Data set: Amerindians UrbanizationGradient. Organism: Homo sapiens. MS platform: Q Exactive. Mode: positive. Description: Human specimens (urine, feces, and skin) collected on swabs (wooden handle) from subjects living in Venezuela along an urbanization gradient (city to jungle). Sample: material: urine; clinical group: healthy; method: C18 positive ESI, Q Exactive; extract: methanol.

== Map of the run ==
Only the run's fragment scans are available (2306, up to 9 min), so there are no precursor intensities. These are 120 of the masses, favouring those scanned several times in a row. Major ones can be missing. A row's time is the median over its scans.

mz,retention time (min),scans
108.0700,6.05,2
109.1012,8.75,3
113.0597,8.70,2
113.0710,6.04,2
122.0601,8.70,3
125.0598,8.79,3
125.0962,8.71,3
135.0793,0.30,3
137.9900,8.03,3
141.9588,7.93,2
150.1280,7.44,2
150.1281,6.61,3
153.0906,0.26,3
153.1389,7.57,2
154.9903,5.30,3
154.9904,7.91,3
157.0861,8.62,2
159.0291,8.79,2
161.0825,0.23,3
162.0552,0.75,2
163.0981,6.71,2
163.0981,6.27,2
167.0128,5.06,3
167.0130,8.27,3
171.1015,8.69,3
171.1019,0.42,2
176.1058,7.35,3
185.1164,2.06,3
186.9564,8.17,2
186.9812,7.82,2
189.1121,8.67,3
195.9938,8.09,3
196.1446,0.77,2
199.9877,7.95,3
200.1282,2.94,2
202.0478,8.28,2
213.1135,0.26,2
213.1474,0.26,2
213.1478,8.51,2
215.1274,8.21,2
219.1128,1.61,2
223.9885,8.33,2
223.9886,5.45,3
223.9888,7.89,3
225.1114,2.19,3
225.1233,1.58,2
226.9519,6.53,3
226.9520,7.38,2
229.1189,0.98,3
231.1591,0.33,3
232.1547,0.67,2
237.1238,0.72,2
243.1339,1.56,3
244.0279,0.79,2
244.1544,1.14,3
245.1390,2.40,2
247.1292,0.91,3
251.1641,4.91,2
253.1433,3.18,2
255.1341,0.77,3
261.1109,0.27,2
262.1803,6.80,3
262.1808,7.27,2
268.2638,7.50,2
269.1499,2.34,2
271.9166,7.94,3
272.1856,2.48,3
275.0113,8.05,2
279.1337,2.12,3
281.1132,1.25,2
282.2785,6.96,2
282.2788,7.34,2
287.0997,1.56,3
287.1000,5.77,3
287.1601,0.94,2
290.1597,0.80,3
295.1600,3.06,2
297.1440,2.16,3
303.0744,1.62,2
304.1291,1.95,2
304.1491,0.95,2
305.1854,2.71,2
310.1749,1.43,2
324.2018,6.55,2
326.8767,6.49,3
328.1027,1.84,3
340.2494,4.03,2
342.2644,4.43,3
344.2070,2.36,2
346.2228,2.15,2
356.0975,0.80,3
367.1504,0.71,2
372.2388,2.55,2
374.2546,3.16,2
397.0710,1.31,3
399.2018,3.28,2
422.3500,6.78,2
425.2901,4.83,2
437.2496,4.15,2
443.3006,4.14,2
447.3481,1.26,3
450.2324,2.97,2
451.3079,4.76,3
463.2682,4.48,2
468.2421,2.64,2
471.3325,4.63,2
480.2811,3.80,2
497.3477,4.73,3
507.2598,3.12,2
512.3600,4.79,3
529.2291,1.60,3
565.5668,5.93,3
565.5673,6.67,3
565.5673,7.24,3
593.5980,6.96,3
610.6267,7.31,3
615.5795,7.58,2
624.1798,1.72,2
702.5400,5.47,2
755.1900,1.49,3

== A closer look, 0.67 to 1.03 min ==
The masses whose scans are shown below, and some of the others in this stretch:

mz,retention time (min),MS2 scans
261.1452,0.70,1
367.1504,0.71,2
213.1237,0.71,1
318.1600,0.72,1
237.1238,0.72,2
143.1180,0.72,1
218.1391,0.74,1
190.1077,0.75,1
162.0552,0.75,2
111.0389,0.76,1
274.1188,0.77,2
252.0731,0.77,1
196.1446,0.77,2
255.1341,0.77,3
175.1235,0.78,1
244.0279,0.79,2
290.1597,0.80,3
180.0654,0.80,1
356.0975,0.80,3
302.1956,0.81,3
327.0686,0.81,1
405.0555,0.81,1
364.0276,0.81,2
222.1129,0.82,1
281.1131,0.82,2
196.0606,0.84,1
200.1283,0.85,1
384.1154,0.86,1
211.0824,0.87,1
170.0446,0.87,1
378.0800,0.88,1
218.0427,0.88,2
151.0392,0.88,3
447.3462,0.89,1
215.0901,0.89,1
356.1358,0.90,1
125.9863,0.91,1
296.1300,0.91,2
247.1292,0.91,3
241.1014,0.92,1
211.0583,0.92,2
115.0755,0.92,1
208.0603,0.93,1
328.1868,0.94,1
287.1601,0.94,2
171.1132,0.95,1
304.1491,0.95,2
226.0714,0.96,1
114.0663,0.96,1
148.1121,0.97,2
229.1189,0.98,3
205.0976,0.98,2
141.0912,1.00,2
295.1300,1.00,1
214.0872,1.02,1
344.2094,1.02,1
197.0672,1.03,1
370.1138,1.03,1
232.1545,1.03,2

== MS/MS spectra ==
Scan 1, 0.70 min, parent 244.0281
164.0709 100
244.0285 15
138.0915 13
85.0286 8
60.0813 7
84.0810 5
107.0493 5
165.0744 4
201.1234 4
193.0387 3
Neutral losses: SO3 to 164.0709. Small ions: 85.0286 C4H5O2+. Candidate ion formulas, none certain: C9H10NO5S+, score 0.17. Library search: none.

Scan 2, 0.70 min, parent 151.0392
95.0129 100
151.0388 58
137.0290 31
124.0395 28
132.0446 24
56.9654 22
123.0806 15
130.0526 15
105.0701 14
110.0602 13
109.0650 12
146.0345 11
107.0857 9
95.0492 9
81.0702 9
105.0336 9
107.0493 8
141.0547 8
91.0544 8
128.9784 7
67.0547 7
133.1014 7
Likely formula C8H6O3 ([M+H]+, ion C8H7O3+).

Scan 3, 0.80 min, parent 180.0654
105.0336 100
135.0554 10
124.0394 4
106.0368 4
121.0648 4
Composition C9H10NO3+; not identified further. Class: Benzene and substituted derivatives.
Peak assignments:
  124.0394: C6H6NO2+ (loss of C3H4O)
  105.0336: C7H5O+ (loss of C2H5NO2)

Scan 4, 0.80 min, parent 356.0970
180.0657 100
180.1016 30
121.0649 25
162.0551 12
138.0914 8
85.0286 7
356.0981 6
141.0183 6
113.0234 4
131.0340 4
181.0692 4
Best ion formula, uncertain: C15H18NO9+.
Peak assignments:
  356.0981: C15H18NO9+ precursor
  180.1016: C10H14NO2+ (loss of C5H4O7)
  180.0657: C9H10NO3+ (loss of C6H8O6)
  162.0551: C9H8NO2+ (loss of C6H10O7)
  141.0183: C6H5O4+
  138.0914: C8H12NO+
  121.0649: C8H9O+
  85.0286: C4H5O2+

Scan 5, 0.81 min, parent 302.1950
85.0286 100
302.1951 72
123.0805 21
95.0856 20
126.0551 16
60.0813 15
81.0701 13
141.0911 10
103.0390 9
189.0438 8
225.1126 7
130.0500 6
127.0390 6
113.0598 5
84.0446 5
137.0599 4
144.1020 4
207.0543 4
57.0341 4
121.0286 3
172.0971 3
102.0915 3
CAR 8:1;O, C15H27NO5, [M+H]+; acylcarnitine by its class-specific fragments.
Peak assignments:
  302.1951: C15H28NO5+ precursor
  225.1126: C12H17O4+
  144.1020: C7H14NO2+ (loss of C8H14O3)
  141.0911: C8H13O2+ (loss of C7H15NO3)
  137.0599: C8H9O2+
  130.0500: C5H8NO3+ (loss of C10H20O2)
  127.0390: C6H7O3+ (loss of C9H21NO2)
  126.0551: C6H8NO2+ (loss of C9H20O3)
  123.0805: C8H11O+ (loss of C7H17NO4)
  113.0598: C6H9O2+ (loss of C9H19NO3)
  103.0390: C4H7O3+ (loss of C11H21NO2)
  95.0856: C7H11+
  85.0286: C4H5O2+
  84.0446: C4H6NO+
  81.0701: C6H9+
  60.0813: C3H10N+
  57.0341: C3H5O+

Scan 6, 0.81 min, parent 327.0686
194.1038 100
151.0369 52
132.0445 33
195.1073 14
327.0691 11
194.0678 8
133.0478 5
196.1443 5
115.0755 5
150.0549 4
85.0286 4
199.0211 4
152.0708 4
Likely formula C12H16O9 ([M+Na]+, ion C12H16NaO9+). Much of the strong signal is not assigned to this ion.

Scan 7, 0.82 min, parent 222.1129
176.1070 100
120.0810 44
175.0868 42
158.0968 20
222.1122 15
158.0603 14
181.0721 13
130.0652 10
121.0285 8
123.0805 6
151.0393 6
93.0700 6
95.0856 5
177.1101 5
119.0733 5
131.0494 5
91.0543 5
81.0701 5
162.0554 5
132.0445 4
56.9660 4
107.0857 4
Likely formula C12H15NO3 ([M+H]+, ion C12H16NO3+).
Peak assignments:
  222.1122: C12H16NO3+ precursor
  176.1070: C11H14NO+ (loss of CH2O2)
  162.0554: C9H8NO2+ (loss of C3H8O)
  158.0968: C11H12N+ (loss of CH2O2 + H2O)
  158.0603: C10H8NO+
  151.0393: C8H7O3+ (loss of C4H9N)
  132.0445: C8H6NO+ (loss of C4H10O2)
  131.0494: C9H7O+ (loss of C3H9NO2)
  130.0652: C9H8N+ (loss of C3H8O3)
  123.0805: C8H11O+ (loss of C4H5NO2)
  121.0285: C7H5O2+ (loss of C5H11NO)
  120.0810: C8H10N+ (loss of C4H6O3)
  95.0856: C7H11+ (loss of C5H5NO3)
  93.0700: C7H9+ (loss of C5H7NO3)
  91.0543: C7H7+ (loss of C5H9NO3)
  81.0701: C6H9+ (loss of C6H7NO3)

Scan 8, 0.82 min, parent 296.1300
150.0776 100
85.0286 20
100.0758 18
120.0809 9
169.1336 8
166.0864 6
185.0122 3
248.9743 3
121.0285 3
Small ions: 120.0809 C8H10N+, 85.0286 C4H5O2+. No formula scored well. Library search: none.

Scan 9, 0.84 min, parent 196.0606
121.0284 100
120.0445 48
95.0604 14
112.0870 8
Likely formula C9H9NO4 ([M+H]+, ion C9H10NO4+).
Structure candidates for C9H9NO4 [M+H]+, most likely first:
  Salicyluric acid, O=C(O)CNC(=O)c1ccccc1O: 9%
  4-Hydroxyhippuric acid, O=C(O)CNC(=O)c1ccc(O)cc1: 5%
  m-Hydroxyhippuric acid, O=C(O)CNC(=O)c1cccc(O)c1: 4%
  something else: 82%
Peak assignments:
  121.0284: C7H5O2+ (loss of C2H5NO2)
  120.0445: C7H6NO+ (loss of C2H4O3)

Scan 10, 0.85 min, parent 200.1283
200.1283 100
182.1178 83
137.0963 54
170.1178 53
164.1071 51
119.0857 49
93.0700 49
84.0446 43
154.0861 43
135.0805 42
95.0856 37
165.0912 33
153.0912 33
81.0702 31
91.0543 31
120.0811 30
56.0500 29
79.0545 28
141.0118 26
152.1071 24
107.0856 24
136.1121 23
Composition C10H18NO3+; not identified further.
Peak assignments:
  200.1283: C10H18NO3+ precursor
  182.1178: C10H16NO2+ (loss of H2O)
  170.1178: C9H16NO2+ (loss of CH2O)
  165.0912: C10H13O2+ (loss of H2O + NH3)
  164.1071: C10H14NO+ (loss of 2 H2O)
  154.0861: C8H12NO2+ (loss of C2H6O)
  153.0912: C9H13O2+ (loss of CH5NO)
  152.1071: C9H14NO+ (loss of CH4O2)
  137.0963: C9H13O+ (loss of CH5NO2)
  136.1121: C9H14N+ (loss of CH2O2 + H2O)
  135.0805: C9H11O+
  120.0811: C8H10N+
  119.0857: C9H11+
  107.0856: C8H11+ (loss of C2H7NO3)
  95.0856: C7H11+ (loss of C3H7NO3)
  93.0700: C7H9+ (loss of C3H9NO3)
  91.0543: C7H7+
  84.0446: C4H6NO+ (loss of C6H12O2)
  81.0702: C6H9+ (loss of C4H9NO3)
  79.0545: C6H7+ (loss of C4H11NO3)
  56.0500: C3H6N+ (loss of C7H12O3)

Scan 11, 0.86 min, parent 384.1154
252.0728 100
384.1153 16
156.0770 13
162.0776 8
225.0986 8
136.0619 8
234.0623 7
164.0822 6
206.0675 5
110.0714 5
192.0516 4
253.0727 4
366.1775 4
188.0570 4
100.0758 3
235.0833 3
Tentative: S-N6-succinyladenosine (C14H17N5O8, [M+H]+), O=C(O)CC(Nc1ncnc2c1ncn2C1OC(CO)C(O)C1O)C(=O)O, or a close isomer. Compound class: Purine nucleosides.
Peak assignments:
  384.1153: C14H18N5O8+ precursor
  253.0727: C13H9N4O2+
  252.0728: C9H10N5O4+ (loss of C5H8O4)
  206.0675: C8H8N5O2+ (loss of C6H10O6)
  192.0516: C7H6N5O2+ (loss of C7H12O6)
  188.0570: C8H6N5O+ (loss of C6H12O7)
  162.0776: C7H8N5+
  136.0619: C5H6N5+

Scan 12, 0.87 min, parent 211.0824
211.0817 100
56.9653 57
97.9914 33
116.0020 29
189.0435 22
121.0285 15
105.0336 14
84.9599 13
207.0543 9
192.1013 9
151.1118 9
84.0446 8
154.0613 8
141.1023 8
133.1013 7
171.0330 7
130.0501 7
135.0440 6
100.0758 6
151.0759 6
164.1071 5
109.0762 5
Small ions: 130.0501 C5H8NO3+, 109.0762 C6H9N2+, 84.0446 C4H6NO+. No formula scored well. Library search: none.

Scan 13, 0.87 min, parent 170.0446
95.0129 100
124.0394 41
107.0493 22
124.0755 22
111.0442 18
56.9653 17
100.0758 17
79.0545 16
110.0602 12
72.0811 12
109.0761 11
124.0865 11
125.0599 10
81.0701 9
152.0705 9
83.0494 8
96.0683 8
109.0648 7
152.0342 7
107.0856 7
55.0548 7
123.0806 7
[M+H]+ of C7H7NO4; best candidate, uncertain: N-(2-furoyl)glycine, O=C(O)CNC(=O)c1ccco1.
Structure candidates for C7H7NO4 [M+H]+, most likely first:
  N-(2-furoyl)glycine, O=C(O)CNC(=O)c1ccco1: 57%
  something else: 43%
Peak assignments:
  152.0342: C7H6NO3+ (loss of H2O)
  124.0394: C6H6NO2+ (loss of CH2O2)
  111.0442: C6H7O2+ (loss of CHNO2)
  95.0129: C5H3O2+ (loss of C2H5NO2)
  83.0494: C5H7O+ (loss of C2HNO3)
  79.0545: C6H7+ (loss of CHNO4)
  55.0548: C4H7+ (loss of C3HNO4)

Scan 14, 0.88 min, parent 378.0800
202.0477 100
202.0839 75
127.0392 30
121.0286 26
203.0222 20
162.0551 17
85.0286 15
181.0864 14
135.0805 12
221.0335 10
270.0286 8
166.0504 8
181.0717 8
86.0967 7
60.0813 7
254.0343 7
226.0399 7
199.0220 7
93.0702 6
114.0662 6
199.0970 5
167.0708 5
Best ion formula, uncertain: C15H17NNaO9+.
Peak assignments:
  202.0839: C10H13NNaO2+ (loss of C5H4O7)
  202.0477: C9H9NNaO3+ (loss of C6H8O6)
  199.0970: C10H15O4+ (loss of C5H2NNaO5)
  199.0220: C6H8NaO6+ (loss of C9H9NO3)
  181.0864: C10H13O3+ (loss of C5H4NNaO6)
  181.0717: C6H13O6+ (loss of C9H4NNaO3)
  167.0708: C9H11O3+
  166.0504: C8H8NO3+
  162.0551: C9H8NO2+
  135.0805: C9H11O+
  127.0392: C6H7O3+
  121.0286: C7H5O2+
  93.0702: C7H9+
  86.0967: C5H12N+
  85.0286: C4H5O2+
  60.0813: C3H10N+

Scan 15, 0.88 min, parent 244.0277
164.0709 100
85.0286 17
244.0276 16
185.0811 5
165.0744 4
Formula only (level 4): C9H9NO5S, [M+H]+.
Peak assignments:
  244.0276: C9H10NO5S+ precursor
  164.0709: C9H10NO2+ (loss of SO3)
  85.0286: C4H5O2+ (loss of C5H5NO3S)

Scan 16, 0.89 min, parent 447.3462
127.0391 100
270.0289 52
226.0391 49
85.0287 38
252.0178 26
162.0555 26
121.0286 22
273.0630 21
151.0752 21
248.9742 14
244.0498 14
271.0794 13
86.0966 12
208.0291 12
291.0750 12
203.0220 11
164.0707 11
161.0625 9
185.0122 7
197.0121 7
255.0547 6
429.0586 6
Small ions: 86.0966 C5H12N+, 85.0287 C4H5O2+. No formula scored well. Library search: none.

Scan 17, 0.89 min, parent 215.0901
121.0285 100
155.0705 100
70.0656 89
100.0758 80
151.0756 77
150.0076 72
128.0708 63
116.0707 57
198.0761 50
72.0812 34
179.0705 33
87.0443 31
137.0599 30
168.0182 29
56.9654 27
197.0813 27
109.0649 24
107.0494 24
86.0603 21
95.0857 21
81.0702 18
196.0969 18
Small ions: 155.0705 C8H11O3+, 107.0494 C7H7O+, 95.0857 C7H11+, 87.0443 C4H7O2+, 86.0603 C4H8NO+, 81.0702 C6H9+, 72.0812 C4H10N+, 70.0656 C4H8N+. Possible markers: 70.0656 (proline immonium). Candidate ion formulas, none certain: C4H16N4O4P+, score 0.19. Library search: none.

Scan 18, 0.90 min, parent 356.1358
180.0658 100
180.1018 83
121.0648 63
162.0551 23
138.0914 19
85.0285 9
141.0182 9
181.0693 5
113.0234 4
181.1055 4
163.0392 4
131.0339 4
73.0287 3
Likely formula C16H21NO8 ([M+H]+, ion C16H22NO8+). Class: Organooxygen compounds.
Structure candidates for C16H21NO8 [M+H]+, most likely first:
  CC(=O)NCCc1ccc(OC2OC(C(=O)O)C(O)C(O)C2O)cc1 (in silico): 21%
  something else: 79%
Peak assignments:
  180.1018: C10H14NO2+ (loss of C6H8O6)
  180.0658: C9H10NO3+ (loss of C7H12O5)
  162.0551: C9H8NO2+ (loss of C7H14O6)
  141.0182: C6H5O4+
  138.0914: C8H12NO+
  121.0648: C8H9O+
  113.0234: C5H5O3+
  85.0285: C4H5O2+

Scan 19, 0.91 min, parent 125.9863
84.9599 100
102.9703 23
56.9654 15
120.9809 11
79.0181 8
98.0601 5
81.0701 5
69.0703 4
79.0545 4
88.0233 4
Likely calcium adduct ion: CaC3H4NO2+.

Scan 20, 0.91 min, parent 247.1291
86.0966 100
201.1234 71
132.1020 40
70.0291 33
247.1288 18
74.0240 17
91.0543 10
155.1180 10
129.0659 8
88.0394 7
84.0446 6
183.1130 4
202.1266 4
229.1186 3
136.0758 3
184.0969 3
Likely formula C10H18N2O5 ([M+H]+, ion C10H19N2O5+).
Structure candidates for C10H18N2O5 [M+H]+, most likely first:
  beta-Aspartylleucine, CC(C)CC(NC(=O)CC(N)C(=O)O)C(=O)O: 43%
  Asp-Ile, CCC(C)C(NC(=O)C(N)CC(=O)O)C(=O)O: 3%
  something else: 54%
Peak assignments:
  247.1288: C10H19N2O5+ precursor
  201.1234: C9H17N2O3+ (loss of CH2O2)
  183.1130: C9H15N2O2+ (loss of CH2O2 + H2O)
  155.1180: C8H15N2O+ (loss of C2H4O4)
  132.1020: C6H14NO2+ (loss of C4H5NO3)
  129.0659: C5H9N2O2+ (loss of C5H10O3)
  91.0543: C7H7+
  88.0394: C3H6NO2+ (loss of C7H13NO3)
  86.0966: C5H12N+ (loss of C5H7NO5)
  84.0446: C4H6NO+ (loss of C6H13NO4)
  74.0240: C2H4NO2+ (loss of C8H15NO3)
  70.0291: C3H4NO+ (loss of C7H15NO4)

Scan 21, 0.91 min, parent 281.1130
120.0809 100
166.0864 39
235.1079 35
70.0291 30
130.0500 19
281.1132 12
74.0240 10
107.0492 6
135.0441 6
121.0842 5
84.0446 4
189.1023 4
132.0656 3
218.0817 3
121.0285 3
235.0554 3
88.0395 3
[M+H]+ of C13H16N2O5; best candidate, uncertain: beta-aspartyl-phenylalanine, NC(CC(=O)NC(Cc1ccccc1)C(=O)O)C(=O)O.
Structure candidates for C13H16N2O5 [M+H]+, most likely first:
  beta-aspartyl-phenylalanine, NC(CC(=O)NC(Cc1ccccc1)C(=O)O)C(=O)O: 60%
  Asp-Phe, NC(CC(=O)O)C(=O)NC(Cc1ccccc1)C(=O)O: 5%
  something else: 35%
Peak assignments:
  281.1132: C13H17N2O5+ precursor
  235.1079: C12H15N2O3+ (loss of CH2O2)
  189.1023: C11H13N2O+ (loss of C2H4O4)
  166.0864: C9H12NO2+ (loss of C4H5NO3)
  135.0441: C8H7O2+ (loss of C5H10N2O3)
  130.0500: C5H8NO3+ (loss of C8H9NO2)
  120.0809: C8H10N+ (loss of C5H7NO5)
  107.0492: C7H7O+ (loss of C6H10N2O4)
  84.0446: C4H6NO+ (loss of C9H11NO4)
  74.0240: C2H4NO2+
  70.0291: C3H4NO+

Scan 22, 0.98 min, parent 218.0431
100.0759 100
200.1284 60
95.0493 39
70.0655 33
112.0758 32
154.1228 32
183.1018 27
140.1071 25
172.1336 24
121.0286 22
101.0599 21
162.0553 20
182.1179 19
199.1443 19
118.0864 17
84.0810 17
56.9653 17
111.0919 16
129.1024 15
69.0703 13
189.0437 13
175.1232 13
Comes out with scan 9, and together they fit one molecule, C9H9NO4, as [M+H]+ there and [M+Na]+ here. That would make the ion C9H9NNaO4+.

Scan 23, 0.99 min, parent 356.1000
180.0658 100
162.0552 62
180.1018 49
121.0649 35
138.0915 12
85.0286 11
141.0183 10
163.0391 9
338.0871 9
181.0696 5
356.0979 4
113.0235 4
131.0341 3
Likely formula C15H17NO9 ([M+H]+, ion C15H18NO9+). Class: Organooxygen compounds.
Peak assignments:
  356.0979: C15H18NO9+ precursor
  338.0871: C15H16NO8+ (loss of H2O)
  180.1018: C10H14NO2+ (loss of C5H4O7)
  180.0658: C9H10NO3+ (loss of C6H8O6)
  163.0391: C9H7O3+ (loss of C6H11NO6)
  162.0552: C9H8NO2+ (loss of C6H10O7)
  141.0183: C6H5O4+
  138.0915: C8H12NO+
  121.0649: C8H9O+
  85.0286: C4H5O2+

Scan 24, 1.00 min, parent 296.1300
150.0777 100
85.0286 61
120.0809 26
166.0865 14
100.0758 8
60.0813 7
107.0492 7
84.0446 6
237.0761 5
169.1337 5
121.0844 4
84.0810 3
Small ions: 120.0809 C8H10N+, 85.0286 C4H5O2+, 84.0446 C4H6NO+, 60.0813 C3H10N+. Possible markers: 120.0809 (phenylalanine immonium), 85.0286 (the acylcarnitine marker). No formula scored well. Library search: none.

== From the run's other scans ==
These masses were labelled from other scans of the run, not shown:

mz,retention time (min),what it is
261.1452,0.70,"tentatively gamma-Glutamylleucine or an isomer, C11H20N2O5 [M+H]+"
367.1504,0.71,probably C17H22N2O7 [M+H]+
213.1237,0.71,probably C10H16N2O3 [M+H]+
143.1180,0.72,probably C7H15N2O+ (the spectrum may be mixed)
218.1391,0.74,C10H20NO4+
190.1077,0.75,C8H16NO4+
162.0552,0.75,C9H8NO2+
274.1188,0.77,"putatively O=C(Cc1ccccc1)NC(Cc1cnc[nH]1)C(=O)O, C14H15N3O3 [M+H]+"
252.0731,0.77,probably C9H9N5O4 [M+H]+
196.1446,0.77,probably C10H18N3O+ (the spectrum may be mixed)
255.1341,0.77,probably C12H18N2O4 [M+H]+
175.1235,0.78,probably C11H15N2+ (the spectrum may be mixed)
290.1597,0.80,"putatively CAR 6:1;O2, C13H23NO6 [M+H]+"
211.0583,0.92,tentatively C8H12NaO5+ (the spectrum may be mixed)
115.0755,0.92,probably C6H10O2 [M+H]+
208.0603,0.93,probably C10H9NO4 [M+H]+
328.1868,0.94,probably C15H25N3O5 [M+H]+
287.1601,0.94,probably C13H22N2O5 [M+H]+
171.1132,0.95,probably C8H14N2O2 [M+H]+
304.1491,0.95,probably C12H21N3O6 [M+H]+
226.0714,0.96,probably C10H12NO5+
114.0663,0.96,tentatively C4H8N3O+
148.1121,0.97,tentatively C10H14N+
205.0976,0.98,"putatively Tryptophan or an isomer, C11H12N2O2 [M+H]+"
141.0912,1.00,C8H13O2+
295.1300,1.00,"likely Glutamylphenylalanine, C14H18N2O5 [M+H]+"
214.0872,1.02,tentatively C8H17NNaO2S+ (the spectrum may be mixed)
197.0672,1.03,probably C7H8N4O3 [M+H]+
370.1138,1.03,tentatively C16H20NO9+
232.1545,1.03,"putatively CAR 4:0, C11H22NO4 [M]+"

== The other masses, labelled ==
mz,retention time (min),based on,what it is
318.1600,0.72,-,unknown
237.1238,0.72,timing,probably [M+H-H2O]+ of the molecule that gives 255.1341 (C12H18N2O4)
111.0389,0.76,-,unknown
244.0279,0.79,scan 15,probably C9H9NO5S [M+H]+
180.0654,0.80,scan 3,C9H10NO3+
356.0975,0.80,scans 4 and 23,probably C15H17NO9 [M+H]+
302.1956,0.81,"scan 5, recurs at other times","CAR 8:1;O, C15H27NO5 [M+H]+ (perhaps background, or a peak's tail)"
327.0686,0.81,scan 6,probably C12H16O9 [M+Na]+ (the spectrum may be mixed)
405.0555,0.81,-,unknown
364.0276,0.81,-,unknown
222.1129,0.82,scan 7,probably C12H15NO3 [M+H]+
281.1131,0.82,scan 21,"tentatively beta-aspartyl-phenylalanine, C13H16N2O5 [M+H]+"
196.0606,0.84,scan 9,probably C9H9NO4 [M+H]+
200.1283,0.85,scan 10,C10H18NO3+
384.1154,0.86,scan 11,"tentatively S-N6-succinyladenosine or an isomer, C14H17N5O8 [M+H]+"
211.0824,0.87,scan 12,unknown
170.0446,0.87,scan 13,"tentatively N-(2-furoyl)glycine, C7H7NO4 [M+H]+"
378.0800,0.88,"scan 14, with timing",probably [M+Na]+ of the molecule that gives 356.0975 (C15H17NO9)
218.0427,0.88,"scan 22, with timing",probably [M+Na]+ of the molecule that gives 196.0606 (C9H9NO4)
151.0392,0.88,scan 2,probably C8H6O3 [M+H]+
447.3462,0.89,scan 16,unknown
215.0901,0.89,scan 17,unknown
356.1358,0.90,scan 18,probably C16H21NO8 [M+H]+
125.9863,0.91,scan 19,probably a calcium adduct ion
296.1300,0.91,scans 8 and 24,unknown
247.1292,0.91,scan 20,probably C10H18N2O5 [M+H]+
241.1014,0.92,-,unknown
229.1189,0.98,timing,probably [M+H-H2O]+ of the molecule that gives 247.1292 (C10H18N2O5)
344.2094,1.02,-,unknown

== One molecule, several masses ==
- At 0.77 min, 2 masses probably come from one molecule, C12H18N2O4: 255.1341 [M+H]+ and 237.1238 [M+H-H2O]+.
- At 0.80 min, 2 masses probably come from one molecule, C15H17NO9: 356.0975 [M+H]+ and 378.0800 [M+Na]+.
- At 0.84 min, 2 masses probably come from one molecule, C9H9NO4: 196.0606 [M+H]+ and 218.0427 [M+Na]+.
- At 0.91 min, 2 masses probably come from one molecule, C10H18N2O5: 247.1292 [M+H]+ and 229.1189 [M+H-H2O]+.